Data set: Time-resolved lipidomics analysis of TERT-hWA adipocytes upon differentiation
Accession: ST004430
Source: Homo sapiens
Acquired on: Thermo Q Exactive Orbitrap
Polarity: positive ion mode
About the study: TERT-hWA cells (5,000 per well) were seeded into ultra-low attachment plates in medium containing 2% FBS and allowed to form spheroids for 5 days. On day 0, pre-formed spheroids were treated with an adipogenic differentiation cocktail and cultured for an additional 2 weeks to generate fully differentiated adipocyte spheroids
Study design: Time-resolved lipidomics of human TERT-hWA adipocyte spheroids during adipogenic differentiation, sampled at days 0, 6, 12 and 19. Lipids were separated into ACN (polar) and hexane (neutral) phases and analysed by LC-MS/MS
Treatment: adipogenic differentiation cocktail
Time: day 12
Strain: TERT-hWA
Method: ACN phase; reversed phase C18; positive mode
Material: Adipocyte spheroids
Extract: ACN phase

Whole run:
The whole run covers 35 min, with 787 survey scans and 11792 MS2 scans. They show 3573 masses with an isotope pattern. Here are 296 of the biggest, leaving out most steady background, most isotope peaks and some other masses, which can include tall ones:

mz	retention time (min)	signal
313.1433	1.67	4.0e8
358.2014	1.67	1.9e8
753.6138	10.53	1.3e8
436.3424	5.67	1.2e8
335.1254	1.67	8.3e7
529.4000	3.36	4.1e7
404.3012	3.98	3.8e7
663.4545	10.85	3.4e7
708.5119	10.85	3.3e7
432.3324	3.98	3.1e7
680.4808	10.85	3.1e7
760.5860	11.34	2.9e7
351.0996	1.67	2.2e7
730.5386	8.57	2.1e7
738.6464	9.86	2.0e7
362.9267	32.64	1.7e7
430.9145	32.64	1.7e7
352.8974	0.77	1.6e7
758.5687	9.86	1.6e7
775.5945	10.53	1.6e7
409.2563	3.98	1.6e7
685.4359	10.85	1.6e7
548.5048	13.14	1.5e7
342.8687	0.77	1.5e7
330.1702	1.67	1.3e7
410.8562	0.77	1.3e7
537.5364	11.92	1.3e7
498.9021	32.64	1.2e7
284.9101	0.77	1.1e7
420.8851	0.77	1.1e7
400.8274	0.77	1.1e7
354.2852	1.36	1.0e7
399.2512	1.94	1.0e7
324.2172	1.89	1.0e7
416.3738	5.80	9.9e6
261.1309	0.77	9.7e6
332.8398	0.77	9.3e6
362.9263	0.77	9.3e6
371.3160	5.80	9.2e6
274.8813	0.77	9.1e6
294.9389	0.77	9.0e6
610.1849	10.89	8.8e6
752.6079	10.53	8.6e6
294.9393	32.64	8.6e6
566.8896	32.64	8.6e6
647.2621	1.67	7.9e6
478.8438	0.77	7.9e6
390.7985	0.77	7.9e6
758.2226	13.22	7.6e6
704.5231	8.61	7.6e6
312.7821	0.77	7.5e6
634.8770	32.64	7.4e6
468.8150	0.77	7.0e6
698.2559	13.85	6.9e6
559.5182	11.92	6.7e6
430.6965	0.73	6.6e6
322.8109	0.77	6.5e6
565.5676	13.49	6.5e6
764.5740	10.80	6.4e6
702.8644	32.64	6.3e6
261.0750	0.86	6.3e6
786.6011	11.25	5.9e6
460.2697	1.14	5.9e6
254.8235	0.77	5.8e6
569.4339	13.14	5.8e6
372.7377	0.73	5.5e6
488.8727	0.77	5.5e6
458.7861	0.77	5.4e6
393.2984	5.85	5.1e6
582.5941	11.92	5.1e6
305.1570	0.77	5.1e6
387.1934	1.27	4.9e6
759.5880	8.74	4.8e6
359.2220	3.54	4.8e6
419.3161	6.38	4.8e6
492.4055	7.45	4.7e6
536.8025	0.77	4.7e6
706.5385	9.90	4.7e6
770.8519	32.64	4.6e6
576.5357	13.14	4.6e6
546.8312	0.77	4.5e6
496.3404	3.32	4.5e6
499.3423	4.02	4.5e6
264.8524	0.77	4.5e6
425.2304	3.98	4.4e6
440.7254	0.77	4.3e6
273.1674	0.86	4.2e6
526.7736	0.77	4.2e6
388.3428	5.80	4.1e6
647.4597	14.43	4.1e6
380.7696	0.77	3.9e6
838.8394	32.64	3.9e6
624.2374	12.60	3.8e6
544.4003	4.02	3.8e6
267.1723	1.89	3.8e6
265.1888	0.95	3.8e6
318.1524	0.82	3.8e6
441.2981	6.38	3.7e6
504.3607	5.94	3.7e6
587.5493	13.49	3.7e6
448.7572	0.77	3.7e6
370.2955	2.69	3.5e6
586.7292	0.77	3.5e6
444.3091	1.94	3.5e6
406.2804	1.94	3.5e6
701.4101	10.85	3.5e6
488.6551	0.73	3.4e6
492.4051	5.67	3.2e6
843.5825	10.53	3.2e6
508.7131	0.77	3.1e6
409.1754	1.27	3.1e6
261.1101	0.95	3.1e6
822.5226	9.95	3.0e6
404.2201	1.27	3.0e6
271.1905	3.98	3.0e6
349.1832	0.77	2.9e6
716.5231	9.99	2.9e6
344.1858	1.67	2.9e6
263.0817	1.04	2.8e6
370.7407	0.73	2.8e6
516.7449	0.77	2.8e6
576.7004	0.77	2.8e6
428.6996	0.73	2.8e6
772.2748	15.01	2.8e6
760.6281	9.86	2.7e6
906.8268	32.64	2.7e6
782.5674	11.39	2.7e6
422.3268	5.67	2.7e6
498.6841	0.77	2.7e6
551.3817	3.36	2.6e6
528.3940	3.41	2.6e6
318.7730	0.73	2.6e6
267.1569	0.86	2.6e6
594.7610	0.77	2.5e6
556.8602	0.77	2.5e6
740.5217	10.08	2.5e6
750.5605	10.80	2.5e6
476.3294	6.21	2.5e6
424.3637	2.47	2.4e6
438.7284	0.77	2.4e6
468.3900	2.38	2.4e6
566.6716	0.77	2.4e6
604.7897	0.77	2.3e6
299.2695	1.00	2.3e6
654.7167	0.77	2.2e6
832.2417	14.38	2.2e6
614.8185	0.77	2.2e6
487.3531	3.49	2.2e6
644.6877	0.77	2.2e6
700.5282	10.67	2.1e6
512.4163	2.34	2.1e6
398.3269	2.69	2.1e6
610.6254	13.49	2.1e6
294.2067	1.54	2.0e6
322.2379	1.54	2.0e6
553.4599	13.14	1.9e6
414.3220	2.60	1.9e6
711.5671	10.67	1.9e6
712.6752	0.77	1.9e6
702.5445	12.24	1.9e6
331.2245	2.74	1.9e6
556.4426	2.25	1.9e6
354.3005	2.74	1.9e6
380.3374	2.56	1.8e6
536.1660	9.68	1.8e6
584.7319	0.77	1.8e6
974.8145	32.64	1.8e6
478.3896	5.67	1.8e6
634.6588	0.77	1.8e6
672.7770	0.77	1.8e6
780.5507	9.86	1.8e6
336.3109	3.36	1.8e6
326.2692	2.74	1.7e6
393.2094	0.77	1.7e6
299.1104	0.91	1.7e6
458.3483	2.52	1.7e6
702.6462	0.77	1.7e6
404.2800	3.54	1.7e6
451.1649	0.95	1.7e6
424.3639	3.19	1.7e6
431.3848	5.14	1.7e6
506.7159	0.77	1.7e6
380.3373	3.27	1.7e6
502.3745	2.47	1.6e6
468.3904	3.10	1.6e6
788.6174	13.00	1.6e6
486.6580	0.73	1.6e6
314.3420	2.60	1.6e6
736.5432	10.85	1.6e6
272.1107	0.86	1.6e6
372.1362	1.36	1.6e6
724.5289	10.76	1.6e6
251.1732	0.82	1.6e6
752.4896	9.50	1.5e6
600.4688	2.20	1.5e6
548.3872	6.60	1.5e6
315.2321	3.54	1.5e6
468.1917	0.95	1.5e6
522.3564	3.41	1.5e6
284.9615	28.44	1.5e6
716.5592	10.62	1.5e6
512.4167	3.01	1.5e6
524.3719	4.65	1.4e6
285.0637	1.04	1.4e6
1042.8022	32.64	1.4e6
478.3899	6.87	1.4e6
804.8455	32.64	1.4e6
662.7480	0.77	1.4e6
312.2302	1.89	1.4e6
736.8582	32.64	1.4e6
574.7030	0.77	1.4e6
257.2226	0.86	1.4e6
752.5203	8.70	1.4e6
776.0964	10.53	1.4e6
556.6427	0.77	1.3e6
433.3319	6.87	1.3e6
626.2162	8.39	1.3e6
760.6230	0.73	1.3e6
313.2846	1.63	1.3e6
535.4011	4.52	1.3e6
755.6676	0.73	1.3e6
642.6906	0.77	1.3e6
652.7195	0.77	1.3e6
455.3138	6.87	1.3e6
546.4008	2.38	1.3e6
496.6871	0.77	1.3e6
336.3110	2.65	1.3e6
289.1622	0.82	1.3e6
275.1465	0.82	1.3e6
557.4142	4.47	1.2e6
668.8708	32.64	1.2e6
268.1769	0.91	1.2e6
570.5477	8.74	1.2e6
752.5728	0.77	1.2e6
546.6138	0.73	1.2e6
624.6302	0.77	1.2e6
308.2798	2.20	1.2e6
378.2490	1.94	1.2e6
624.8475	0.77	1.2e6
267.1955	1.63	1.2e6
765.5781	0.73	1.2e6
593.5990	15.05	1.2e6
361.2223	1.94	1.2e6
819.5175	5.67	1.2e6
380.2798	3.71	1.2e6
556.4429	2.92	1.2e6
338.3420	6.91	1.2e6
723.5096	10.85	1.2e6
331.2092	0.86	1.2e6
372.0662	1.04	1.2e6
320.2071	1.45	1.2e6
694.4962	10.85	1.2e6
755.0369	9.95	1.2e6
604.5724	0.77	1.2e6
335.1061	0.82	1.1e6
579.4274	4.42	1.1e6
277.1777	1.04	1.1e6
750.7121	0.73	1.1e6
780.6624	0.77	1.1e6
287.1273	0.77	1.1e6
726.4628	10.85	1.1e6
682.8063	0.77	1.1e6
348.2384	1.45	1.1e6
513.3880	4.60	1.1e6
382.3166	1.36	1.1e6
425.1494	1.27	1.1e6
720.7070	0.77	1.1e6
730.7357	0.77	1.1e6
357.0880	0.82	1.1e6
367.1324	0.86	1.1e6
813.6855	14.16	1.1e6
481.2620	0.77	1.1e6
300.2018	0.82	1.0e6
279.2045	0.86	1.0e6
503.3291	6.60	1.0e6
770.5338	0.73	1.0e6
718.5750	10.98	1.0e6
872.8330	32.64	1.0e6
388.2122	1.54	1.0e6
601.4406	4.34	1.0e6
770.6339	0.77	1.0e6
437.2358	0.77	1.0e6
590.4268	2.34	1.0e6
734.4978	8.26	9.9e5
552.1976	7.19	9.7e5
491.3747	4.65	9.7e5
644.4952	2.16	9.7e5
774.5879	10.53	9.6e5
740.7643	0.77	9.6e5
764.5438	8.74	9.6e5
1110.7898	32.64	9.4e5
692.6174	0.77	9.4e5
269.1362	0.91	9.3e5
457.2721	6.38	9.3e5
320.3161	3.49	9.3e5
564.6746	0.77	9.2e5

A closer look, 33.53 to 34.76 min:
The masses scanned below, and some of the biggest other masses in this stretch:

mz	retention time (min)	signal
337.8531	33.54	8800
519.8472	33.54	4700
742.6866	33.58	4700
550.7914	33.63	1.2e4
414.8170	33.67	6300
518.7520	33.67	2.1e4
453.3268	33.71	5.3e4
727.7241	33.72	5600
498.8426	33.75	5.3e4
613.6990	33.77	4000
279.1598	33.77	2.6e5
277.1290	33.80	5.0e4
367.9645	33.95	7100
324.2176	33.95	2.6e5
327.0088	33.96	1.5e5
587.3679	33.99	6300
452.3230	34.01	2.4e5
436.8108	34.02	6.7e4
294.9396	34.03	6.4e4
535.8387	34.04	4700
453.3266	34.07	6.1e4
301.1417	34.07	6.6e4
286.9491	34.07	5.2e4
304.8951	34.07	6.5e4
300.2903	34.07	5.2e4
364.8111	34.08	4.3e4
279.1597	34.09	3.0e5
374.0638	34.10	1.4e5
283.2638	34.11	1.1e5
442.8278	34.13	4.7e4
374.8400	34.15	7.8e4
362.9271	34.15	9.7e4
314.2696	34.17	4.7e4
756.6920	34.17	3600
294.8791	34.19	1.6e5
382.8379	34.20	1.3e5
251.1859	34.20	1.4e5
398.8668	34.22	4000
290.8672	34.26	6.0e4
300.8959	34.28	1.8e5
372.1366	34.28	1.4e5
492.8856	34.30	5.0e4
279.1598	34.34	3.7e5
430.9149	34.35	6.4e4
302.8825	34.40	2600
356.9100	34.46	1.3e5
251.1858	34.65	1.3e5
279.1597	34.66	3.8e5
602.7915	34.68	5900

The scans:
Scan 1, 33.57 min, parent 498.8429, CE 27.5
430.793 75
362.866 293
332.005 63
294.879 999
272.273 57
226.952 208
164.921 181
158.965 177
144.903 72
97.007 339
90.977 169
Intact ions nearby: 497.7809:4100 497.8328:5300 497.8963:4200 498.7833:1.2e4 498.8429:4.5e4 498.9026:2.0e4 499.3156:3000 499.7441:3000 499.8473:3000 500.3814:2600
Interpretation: Likely inorganic or metal-containing ion.

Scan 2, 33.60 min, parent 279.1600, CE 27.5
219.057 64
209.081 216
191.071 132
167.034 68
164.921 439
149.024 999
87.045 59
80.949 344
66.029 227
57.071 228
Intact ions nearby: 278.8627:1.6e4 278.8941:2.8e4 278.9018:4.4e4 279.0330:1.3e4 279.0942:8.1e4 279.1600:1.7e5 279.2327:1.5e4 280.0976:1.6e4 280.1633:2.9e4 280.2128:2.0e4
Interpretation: Best ion formula, uncertain: C16H23O4+. This scan alone may not settle the call. The spectrum may be mixed.
Possible structures for C16H22O4 [M+H]+ (probability): Diisobutyl phthalate, CC(C)COC(=O)c1ccccc1C(=O)OCC(C)C 0.11 | O=C1CCC2(CC1)OOC1(O2)C2CC3CC(C2)CC1C3 0.03 | not listed 0.86
Peak assignments: 57.071 = C4H9+ | 87.045 = C4H7O2+ | 149.024 = C8H5O3+ | 167.034 = C8H7O4+ | 191.071 = C11H11O3+ (loss of C5H12O) | 209.081 = C11H13O4+ (loss of C5H10)

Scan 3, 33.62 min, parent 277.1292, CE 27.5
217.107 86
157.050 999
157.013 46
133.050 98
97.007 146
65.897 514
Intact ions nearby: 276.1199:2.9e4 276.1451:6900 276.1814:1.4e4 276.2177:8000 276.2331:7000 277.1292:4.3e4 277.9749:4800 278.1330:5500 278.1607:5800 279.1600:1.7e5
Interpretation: [M+H]+ of C12H20O7, probably Triethyl citrate, CCOC(=O)CC(O)(CC(=O)OCC)C(=O)OCC.
Possible structures for C12H20O7 [M+H]+ (probability): Triethyl citrate, CCOC(=O)CC(O)(CC(=O)OCC)C(=O)OCC 0.81 | not listed 0.19
Peak assignments: 133.050 = C5H9O4+ | 157.050 = C7H9O4+ | 217.107 = C10H17O5+ (loss of C2H4O2)

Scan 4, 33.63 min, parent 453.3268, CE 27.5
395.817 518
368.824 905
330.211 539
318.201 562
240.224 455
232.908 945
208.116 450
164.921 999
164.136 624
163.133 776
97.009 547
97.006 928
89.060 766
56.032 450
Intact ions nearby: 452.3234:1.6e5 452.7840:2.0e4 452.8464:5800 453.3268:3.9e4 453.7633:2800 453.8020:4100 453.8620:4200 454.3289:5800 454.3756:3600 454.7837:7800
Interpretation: Best ion formula, uncertain: C22H46NO8+. The selected precursor is its M+1 isotope peak.

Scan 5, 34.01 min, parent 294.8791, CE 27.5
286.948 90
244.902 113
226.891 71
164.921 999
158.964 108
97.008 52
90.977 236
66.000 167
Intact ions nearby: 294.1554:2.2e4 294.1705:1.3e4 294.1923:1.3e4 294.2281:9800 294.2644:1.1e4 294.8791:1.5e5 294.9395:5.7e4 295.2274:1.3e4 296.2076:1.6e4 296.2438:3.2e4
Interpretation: Likely inorganic or metal-containing ion.

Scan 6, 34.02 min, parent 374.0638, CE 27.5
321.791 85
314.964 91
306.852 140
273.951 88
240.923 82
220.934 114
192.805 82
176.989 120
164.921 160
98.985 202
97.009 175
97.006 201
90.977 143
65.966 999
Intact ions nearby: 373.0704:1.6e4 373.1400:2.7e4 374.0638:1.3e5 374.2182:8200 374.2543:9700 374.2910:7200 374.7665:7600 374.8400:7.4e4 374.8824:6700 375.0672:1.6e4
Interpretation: Likely inorganic or metal-containing ion.

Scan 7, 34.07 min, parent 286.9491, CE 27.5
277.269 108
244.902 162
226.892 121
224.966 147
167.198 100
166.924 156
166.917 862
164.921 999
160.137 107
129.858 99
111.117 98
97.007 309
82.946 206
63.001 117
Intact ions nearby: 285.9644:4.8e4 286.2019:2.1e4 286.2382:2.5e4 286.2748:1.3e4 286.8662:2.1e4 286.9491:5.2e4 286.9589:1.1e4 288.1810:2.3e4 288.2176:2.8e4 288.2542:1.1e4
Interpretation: Likely inorganic or metal-containing ion. The spectrum may be mixed.

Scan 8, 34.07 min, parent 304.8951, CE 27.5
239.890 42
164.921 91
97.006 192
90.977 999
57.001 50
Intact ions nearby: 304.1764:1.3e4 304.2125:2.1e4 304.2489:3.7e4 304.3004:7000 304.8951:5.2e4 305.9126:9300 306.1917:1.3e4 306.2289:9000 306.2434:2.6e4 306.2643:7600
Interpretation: Likely inorganic or metal-containing ion. This scan alone may not settle the call.

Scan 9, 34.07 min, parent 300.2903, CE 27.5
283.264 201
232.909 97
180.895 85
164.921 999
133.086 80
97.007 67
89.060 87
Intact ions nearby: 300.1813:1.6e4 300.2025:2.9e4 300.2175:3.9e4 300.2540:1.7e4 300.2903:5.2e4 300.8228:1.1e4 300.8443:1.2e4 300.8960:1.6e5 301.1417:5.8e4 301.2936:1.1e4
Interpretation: Best ion formula, uncertain: C18H38NO2+. Some main peaks are unassigned, so the spectrum may be mixed. The spectrum may be mixed.

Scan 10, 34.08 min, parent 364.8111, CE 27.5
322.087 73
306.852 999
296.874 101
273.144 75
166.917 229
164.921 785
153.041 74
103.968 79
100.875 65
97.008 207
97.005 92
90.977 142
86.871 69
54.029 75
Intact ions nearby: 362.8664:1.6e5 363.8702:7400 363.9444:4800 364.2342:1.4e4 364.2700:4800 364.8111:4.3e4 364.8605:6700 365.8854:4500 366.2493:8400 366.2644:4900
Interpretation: Likely inorganic or metal-containing ion.

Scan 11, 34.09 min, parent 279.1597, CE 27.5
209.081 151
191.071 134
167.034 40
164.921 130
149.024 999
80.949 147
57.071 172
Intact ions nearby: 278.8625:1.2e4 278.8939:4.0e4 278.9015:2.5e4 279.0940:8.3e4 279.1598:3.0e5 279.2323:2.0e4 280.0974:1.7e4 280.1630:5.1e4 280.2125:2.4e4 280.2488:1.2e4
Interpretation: Ion C16H23O4+, likely [M+H]+ of C16H22O4; structure open. Class: Benzene and substituted derivatives.
Possible structures for C16H22O4 [M+H]+ (probability): 2-O-pentan-2-yl 1-O-propyl benzene-1,2-dicarboxylate, CCCOC(=O)c1ccccc1C(=O)OC(C)CCC 0.05 | Dibutyl phthalate, CCCCOC(=O)c1ccccc1C(=O)OCCCC 0.04 | Diisobutyl phthalate, CC(C)COC(=O)c1ccccc1C(=O)OCC(C)C 0.03 | not listed 0.88
Peak assignments: 57.071 = C4H9+ | 149.024 = C8H5O3+ | 167.034 = C8H7O4+ | 191.071 = C11H11O3+ (loss of C5H12O) | 209.081 = C11H13O4+ (loss of C5H10)

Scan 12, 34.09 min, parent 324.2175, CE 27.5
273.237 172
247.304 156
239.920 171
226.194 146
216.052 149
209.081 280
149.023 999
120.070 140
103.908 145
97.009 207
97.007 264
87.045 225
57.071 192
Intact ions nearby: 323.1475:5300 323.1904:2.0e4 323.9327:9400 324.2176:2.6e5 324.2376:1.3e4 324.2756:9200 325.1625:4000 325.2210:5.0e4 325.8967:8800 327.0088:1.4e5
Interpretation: Best ion formula, uncertain: C18H30NO4+.
Peak assignments: 57.071 = C4H9+ | 87.045 = C4H7O2+ | 149.023 = C8H5O3+ | 209.081 = C11H13O4+

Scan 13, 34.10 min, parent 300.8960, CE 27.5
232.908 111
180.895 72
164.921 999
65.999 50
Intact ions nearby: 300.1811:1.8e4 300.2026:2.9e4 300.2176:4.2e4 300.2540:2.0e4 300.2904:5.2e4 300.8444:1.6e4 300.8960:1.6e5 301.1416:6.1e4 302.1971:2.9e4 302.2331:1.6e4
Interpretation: Likely inorganic or metal-containing ion.

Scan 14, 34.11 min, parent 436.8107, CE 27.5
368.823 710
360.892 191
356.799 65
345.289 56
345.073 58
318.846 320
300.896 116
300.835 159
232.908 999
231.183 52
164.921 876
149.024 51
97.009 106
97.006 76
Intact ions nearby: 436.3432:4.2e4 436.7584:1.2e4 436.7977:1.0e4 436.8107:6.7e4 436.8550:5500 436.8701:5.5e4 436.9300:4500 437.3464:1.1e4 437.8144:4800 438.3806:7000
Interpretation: Likely inorganic or metal-containing ion. The spectrum may be mixed.

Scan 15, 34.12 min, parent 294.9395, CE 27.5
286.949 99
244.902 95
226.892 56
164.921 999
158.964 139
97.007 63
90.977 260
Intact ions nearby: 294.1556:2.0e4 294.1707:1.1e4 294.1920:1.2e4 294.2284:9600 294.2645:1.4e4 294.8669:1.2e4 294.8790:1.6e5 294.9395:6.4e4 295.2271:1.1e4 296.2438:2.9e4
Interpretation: Likely salt cluster ion. The spectrum may be mixed.

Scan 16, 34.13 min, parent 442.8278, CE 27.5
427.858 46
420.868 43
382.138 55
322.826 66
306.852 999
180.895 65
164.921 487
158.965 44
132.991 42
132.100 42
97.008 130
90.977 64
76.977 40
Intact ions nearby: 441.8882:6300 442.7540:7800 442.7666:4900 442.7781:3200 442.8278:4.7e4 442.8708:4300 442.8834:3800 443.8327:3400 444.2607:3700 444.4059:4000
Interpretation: Likely inorganic or metal-containing ion.

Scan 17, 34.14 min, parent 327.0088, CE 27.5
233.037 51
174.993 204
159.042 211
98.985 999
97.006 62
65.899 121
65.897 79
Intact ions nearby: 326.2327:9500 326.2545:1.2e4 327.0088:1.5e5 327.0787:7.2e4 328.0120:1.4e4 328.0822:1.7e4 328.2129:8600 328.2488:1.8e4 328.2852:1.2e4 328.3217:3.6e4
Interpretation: Best ion formula, uncertain: C9H19Cl3O4P+.

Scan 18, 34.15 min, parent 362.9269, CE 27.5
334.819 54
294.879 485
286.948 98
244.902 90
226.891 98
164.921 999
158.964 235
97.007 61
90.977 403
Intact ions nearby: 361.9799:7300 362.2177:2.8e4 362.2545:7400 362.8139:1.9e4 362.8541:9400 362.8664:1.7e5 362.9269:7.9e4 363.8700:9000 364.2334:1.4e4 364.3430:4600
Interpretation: Likely salt cluster ion. The spectrum may be mixed.

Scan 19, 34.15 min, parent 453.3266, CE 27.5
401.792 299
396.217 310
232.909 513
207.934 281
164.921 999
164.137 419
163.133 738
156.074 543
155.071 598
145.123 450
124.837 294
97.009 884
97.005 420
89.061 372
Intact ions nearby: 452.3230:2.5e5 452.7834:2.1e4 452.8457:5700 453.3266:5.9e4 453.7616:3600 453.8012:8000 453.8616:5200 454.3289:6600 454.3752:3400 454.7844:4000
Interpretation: Composition C22H46NO8+; not identified further. The selected precursor is its M+1 isotope peak.

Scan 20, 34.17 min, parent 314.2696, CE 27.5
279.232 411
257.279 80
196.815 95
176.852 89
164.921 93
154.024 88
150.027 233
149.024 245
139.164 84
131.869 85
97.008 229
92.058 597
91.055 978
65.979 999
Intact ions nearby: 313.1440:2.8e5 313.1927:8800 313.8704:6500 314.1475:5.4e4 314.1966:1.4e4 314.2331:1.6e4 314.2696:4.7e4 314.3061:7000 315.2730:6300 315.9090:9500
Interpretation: Best ion formula, uncertain: C18H36NO3+. Some main peaks are unassigned, so the spectrum may be mixed. The spectrum may be mixed.

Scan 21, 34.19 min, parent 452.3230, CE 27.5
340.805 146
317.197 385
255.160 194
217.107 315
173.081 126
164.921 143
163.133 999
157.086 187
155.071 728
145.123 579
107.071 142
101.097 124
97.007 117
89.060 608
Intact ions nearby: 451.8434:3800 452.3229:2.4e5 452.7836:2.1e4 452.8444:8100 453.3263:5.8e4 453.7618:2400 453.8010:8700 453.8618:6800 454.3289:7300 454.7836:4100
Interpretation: Tentatively Bis[2-(2-butoxyethoxy)ethyl] hexandioate, CCCCOCCOCCOC(=O)CCCCC(=O)OCCOCCOCCCC (C22H42O8, [M+NH4]+).
Possible structures for C22H42O8 [M+NH4]+ (probability): Bis[2-(2-butoxyethoxy)ethyl] hexandioate, CCCCOCCOCCOC(=O)CCCCC(=O)OCCOCCOCCCC 0.69 | not listed 0.31
Peak assignments: 89.060 = C4H9O2+ | 101.097 = C6H13O+ | 107.071 = C4H11O3+ | 145.123 = C8H17O2+ | 155.071 = C8H11O3+ | 157.086 = C8H13O3+ | 163.133 = C8H19O3+ | 173.081 = C8H13O4+ | 217.107 = C10H17O5+

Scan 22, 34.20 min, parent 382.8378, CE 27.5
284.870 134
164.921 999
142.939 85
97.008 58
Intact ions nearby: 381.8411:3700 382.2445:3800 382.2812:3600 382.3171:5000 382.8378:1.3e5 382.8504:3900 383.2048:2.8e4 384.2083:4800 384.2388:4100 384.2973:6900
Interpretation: Likely inorganic or metal-containing ion.

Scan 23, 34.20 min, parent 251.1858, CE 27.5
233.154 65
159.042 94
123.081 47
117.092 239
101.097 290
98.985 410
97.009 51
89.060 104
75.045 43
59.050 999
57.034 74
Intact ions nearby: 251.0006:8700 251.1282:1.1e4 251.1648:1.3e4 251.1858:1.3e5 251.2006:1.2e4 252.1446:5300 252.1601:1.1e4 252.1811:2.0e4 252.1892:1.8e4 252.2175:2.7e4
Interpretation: Ion C12H27O5+, likely [M+H]+ of C12H26O5; structure open.
Possible structures for C12H26O5 [M+H]+ (probability): Tetrapropylene glycol, CC(O)COC(C)COC(C)COC(C)CO 0.31 | 1-[2-[2-(2-hydroxypropoxy)propoxy]propoxy]propan-2-ol, CC(O)COCC(C)OCC(C)OCC(C)O 0.06 | 3-[3-[3-(3-hydroxypropoxy)propoxy]propoxy]propan-1-ol, OCCCOCCCOCCCOCCCO 0.05 | CC(O)COC(C)COCC(C)OCC(C)O 0.03 | not listed 0.55
Peak assignments: 57.034 = C3H5O+ | 59.050 = C3H7O+ | 75.045 = C3H7O2+ | 89.060 = C4H9O2+ | 101.097 = C6H13O+ | 117.092 = C6H13O2+ | 123.081 = C8H11O+

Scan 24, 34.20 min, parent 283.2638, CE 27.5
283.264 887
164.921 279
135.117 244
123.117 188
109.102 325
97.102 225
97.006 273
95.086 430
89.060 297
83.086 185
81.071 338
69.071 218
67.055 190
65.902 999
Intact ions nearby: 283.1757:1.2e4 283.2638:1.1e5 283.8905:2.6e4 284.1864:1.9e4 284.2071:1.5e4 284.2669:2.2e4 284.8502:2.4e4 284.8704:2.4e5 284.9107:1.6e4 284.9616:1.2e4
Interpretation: Ion C18H35O2+, likely [M+H]+ of C18H34O2; structure open.
Peak assignments: 67.055 = C5H7+ | 69.071 = C5H9+ | 81.071 = C6H9+ | 83.086 = C6H11+ | 95.086 = C7H11+ | 97.102 = C7H13+ | 109.102 = C8H13+ | 123.117 = C9H15+ | 135.117 = C10H15+ | 283.264 = precursor

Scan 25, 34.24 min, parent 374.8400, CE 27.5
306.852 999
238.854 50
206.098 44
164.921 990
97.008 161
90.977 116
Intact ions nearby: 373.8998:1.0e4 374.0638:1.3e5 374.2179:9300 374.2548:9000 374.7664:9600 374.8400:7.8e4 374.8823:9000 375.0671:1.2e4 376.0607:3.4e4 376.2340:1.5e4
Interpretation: Likely inorganic or metal-containing ion.

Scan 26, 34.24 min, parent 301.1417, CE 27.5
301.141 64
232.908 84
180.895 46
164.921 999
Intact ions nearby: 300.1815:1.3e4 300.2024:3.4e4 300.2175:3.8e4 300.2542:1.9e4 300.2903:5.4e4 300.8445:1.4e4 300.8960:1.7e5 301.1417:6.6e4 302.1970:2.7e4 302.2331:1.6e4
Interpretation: Composition C16H22NaO4+; not identified further. Another ion of the same compound would help confirm this. Some main peaks are unassigned, so the spectrum may be mixed. The spectrum may be mixed.

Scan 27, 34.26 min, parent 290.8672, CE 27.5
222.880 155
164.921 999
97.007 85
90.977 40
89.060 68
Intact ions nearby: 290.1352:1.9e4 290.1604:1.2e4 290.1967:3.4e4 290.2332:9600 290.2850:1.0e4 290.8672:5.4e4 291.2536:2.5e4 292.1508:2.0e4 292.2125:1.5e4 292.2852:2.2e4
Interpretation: Likely inorganic or metal-containing ion.

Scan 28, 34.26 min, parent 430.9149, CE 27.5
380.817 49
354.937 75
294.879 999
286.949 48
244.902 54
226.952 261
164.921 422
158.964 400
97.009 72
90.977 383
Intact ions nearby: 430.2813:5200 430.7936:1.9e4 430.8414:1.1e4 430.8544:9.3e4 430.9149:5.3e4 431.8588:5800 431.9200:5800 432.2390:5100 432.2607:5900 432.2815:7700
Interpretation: Likely salt cluster ion. The spectrum may be mixed.

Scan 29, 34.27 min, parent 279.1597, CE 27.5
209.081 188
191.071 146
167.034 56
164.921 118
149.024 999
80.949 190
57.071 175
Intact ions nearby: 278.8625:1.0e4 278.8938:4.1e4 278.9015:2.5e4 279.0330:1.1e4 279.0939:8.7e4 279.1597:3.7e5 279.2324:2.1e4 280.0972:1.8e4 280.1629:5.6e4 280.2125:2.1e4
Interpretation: Ion C16H23O4+, likely [M+H]+ of C16H22O4; structure open.
Possible structures for C16H22O4 [M+H]+ (probability): 2-O-pentan-2-yl 1-O-propyl benzene-1,2-dicarboxylate, CCCOC(=O)c1ccccc1C(=O)OC(C)CCC 0.05 | Dibutyl phthalate, CCCCOC(=O)c1ccccc1C(=O)OCCCC 0.04 | Diisobutyl phthalate, CC(C)COC(=O)c1ccccc1C(=O)OCC(C)C 0.03 | not listed 0.88
Peak assignments: 57.071 = C4H9+ | 149.024 = C8H5O3+ | 167.034 = C8H7O4+ | 191.071 = C11H11O3+ (loss of C5H12O) | 209.081 = C11H13O4+ (loss of C5H10)

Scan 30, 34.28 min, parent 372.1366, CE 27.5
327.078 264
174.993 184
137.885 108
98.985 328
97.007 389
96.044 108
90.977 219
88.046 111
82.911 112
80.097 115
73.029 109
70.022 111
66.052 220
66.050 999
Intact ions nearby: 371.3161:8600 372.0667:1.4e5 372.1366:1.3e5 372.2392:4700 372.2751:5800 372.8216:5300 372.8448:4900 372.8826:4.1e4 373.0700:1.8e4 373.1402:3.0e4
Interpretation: Fragments with one fitting formula: 73.029 C3H5O2+. The spectrum may be mixed.

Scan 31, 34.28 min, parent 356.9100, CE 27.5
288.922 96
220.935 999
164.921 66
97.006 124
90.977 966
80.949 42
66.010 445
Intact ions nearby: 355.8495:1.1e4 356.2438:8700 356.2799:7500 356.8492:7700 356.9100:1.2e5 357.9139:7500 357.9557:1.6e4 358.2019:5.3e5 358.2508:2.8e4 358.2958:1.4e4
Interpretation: Likely inorganic or metal-containing ion.

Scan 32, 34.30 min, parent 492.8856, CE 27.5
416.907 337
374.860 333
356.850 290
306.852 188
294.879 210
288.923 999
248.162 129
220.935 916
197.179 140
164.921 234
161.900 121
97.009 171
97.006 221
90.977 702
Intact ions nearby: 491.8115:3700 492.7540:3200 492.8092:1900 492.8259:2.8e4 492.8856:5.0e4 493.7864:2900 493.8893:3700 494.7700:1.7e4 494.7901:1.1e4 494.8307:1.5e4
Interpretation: Likely inorganic or metal-containing ion.

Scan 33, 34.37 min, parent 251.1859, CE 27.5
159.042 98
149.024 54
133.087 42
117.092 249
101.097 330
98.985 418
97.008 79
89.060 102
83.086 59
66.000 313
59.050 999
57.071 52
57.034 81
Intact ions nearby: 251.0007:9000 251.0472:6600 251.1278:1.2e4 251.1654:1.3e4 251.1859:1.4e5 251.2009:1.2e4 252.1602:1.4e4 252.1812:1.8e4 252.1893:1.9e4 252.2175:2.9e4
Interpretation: Ion C12H27O5+, likely [M+H]+ of C12H26O5; structure open.
Possible structures for C12H26O5 [M+H]+ (probability): Tetrapropylene glycol, CC(O)COC(C)COC(C)COC(C)CO 0.31 | 1-[2-[2-(2-hydroxypropoxy)propoxy]propoxy]propan-2-ol, CC(O)COCC(C)OCC(C)OCC(C)O 0.06 | 3-[3-[3-(3-hydroxypropoxy)propoxy]propoxy]propan-1-ol, OCCCOCCCOCCCOCCCO 0.05 | CC(O)COC(C)COCC(C)OCC(C)O 0.03 | not listed 0.55
Peak assignments: 57.034 = C3H5O+ | 57.071 = C4H9+ | 59.050 = C3H7O+ | 83.086 = C6H11+ | 89.060 = C4H9O2+ | 101.097 = C6H13O+ | 117.092 = C6H13O2+ | 133.087 = C6H13O3+

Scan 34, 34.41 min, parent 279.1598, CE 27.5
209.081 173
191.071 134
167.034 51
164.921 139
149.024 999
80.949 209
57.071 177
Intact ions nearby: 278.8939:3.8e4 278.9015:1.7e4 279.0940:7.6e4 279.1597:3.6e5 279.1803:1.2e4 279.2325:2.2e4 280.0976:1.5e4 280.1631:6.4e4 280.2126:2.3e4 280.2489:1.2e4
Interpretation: Ion C16H23O4+, likely [M+H]+ of C16H22O4; structure open. Class: Benzene and substituted derivatives.
Possible structures for C16H22O4 [M+H]+ (probability): 2-O-pentan-2-yl 1-O-propyl benzene-1,2-dicarboxylate, CCCOC(=O)c1ccccc1C(=O)OC(C)CCC 0.05 | Dibutyl phthalate, CCCCOC(=O)c1ccccc1C(=O)OCCCC 0.04 | Diisobutyl phthalate, CC(C)COC(=O)c1ccccc1C(=O)OCC(C)C 0.03 | not listed 0.88
Peak assignments: 57.071 = C4H9+ | 149.024 = C8H5O3+ | 167.034 = C8H7O4+ | 191.071 = C11H11O3+ (loss of C5H12O) | 209.081 = C11H13O4+ (loss of C5H10)

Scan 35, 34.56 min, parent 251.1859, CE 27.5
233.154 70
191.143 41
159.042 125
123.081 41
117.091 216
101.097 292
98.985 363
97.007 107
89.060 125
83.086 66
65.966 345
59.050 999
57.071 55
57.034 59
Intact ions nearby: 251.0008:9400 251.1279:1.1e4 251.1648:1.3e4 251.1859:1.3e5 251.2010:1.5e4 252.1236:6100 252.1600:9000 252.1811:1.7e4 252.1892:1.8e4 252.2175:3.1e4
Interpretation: Ion C12H27O5+, likely [M+H]+ of C12H26O5; structure open.
Possible structures for C12H26O5 [M+H]+ (probability): Tetrapropylene glycol, CC(O)COC(C)COC(C)COC(C)CO 0.31 | 1-[2-[2-(2-hydroxypropoxy)propoxy]propoxy]propan-2-ol, CC(O)COCC(C)OCC(C)OCC(C)O 0.06 | 3-[3-[3-(3-hydroxypropoxy)propoxy]propoxy]propan-1-ol, OCCCOCCCOCCCOCCCO 0.05 | CC(O)COC(C)COCC(C)OCC(C)O 0.03 | not listed 0.55
Peak assignments: 57.034 = C3H5O+ | 57.071 = C4H9+ | 59.050 = C3H7O+ | 83.086 = C6H11+ | 89.060 = C4H9O2+ | 101.097 = C6H13O+ | 117.091 = C6H13O2+ | 123.081 = C8H11O+

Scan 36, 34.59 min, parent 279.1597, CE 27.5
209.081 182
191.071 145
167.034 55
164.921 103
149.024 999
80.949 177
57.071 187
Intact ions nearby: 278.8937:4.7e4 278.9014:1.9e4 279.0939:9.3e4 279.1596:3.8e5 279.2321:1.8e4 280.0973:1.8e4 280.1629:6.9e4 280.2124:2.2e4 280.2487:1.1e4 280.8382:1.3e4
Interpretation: Ion C16H23O4+, likely [M+H]+ of C16H22O4; structure open. Class: Benzene and substituted derivatives.
Possible structures for C16H22O4 [M+H]+ (probability): 2-O-pentan-2-yl 1-O-propyl benzene-1,2-dicarboxylate, CCCOC(=O)c1ccccc1C(=O)OC(C)CCC 0.06 | Dibutyl phthalate, CCCCOC(=O)c1ccccc1C(=O)OCCCC 0.04 | Diisobutyl phthalate, CC(C)COC(=O)c1ccccc1C(=O)OCC(C)C 0.03 | not listed 0.87
Peak assignments: 57.071 = C4H9+ | 149.024 = C8H5O3+ | 167.034 = C8H7O4+ | 191.071 = C11H11O3+ (loss of C5H12O) | 209.081 = C11H13O4+ (loss of C5H10)

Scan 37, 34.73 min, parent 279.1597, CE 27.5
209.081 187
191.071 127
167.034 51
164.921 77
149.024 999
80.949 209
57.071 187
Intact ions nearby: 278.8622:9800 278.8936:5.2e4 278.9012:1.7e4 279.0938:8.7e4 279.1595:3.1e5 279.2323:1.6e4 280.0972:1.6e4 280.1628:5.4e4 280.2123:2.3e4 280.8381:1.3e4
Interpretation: Ion C16H23O4+, likely [M+H]+ of C16H22O4; structure open.
Possible structures for C16H22O4 [M+H]+ (probability): 2-O-pentan-2-yl 1-O-propyl benzene-1,2-dicarboxylate, CCCOC(=O)c1ccccc1C(=O)OC(C)CCC 0.05 | Dibutyl phthalate, CCCCOC(=O)c1ccccc1C(=O)OCCCC 0.04 | Diisobutyl phthalate, CC(C)COC(=O)c1ccccc1C(=O)OCC(C)C 0.03 | not listed 0.88
Peak assignments: 57.071 = C4H9+ | 149.024 = C8H5O3+ | 167.034 = C8H7O4+ | 191.071 = C11H11O3+ (loss of C5H12O) | 209.081 = C11H13O4+ (loss of C5H10)

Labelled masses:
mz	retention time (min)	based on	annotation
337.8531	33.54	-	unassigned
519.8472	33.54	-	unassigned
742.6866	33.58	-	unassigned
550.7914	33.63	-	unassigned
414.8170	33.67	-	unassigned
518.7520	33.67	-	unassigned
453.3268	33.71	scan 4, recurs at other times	perhaps an isotope peak of C22H46NO8+ (perhaps background, or a peak's tail)
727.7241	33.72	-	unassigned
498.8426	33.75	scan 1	probably an inorganic or metal-containing ion
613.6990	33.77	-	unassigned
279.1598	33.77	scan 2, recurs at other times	tentatively C16H23O4+ (the spectrum may be mixed) (perhaps background, or a peak's tail)
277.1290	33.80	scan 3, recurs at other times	likely Triethyl citrate, C12H20O7 [M+H]+, usually a lab contaminant (perhaps background, or a peak's tail)
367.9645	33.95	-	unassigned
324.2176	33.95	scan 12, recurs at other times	tentatively C18H30NO4+ (perhaps background, or a peak's tail)
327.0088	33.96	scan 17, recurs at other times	tentatively C9H19Cl3O4P+ (perhaps background, or a peak's tail)
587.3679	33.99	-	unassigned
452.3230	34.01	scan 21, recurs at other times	tentatively Bis[2-(2-butoxyethoxy)ethyl] hexandioate, C22H42O8 [M+NH4]+, usually a lab contaminant (perhaps background, or a peak's tail)
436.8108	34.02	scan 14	probably an inorganic or metal-containing ion
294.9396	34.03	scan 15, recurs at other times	probably a salt cluster ion (perhaps background, or a peak's tail)
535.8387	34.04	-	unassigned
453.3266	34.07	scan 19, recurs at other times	perhaps an isotope peak of C22H46NO8+ (perhaps background, or a peak's tail)
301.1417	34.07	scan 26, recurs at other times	probably C16H22NaO4+ (the spectrum may be mixed) (perhaps background, or a peak's tail)
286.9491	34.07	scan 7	probably an inorganic or metal-containing ion
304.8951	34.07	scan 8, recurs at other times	probably an inorganic or metal-containing ion (perhaps background, or a peak's tail)
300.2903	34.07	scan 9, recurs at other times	tentatively C18H38NO2+ (the spectrum may be mixed) (perhaps background, or a peak's tail)
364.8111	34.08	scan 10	probably an inorganic or metal-containing ion
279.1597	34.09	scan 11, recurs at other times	probably C16H22O4 [M+H]+ (perhaps background, or a peak's tail)
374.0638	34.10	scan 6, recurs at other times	probably an inorganic or metal-containing ion (perhaps background, or a peak's tail)
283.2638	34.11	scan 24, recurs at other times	probably C18H34O2 [M+H]+ (perhaps background, or a peak's tail)
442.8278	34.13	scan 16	probably an inorganic or metal-containing ion
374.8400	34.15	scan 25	probably an inorganic or metal-containing ion
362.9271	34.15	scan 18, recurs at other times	probably a salt cluster ion (perhaps background, or a peak's tail)
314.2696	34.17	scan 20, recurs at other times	tentatively C18H36NO3+ (the spectrum may be mixed) (perhaps background, or a peak's tail)
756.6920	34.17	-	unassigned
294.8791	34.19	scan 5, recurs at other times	probably an inorganic or metal-containing ion (perhaps background, or a peak's tail)
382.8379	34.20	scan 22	probably an inorganic or metal-containing ion
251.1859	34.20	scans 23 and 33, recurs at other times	probably C12H26O5 [M+H]+ (perhaps background, or a peak's tail)
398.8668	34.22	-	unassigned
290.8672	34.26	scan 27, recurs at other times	probably an inorganic or metal-containing ion (perhaps background, or a peak's tail)
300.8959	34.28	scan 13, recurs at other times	probably an inorganic or metal-containing ion (perhaps background, or a peak's tail)
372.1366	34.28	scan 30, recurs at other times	unassigned (perhaps background, or a peak's tail)
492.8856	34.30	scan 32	probably an inorganic or metal-containing ion
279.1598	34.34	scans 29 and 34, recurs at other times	probably C16H22O4 [M+H]+ (perhaps background, or a peak's tail)
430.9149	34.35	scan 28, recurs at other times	probably a salt cluster ion (perhaps background, or a peak's tail)
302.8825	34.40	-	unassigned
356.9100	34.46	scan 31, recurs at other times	probably an inorganic or metal-containing ion (perhaps background, or a peak's tail)
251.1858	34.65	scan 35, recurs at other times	probably C12H26O5 [M+H]+ (perhaps background, or a peak's tail)
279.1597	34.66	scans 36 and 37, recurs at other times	probably C16H22O4 [M+H]+ (perhaps background, or a peak's tail)
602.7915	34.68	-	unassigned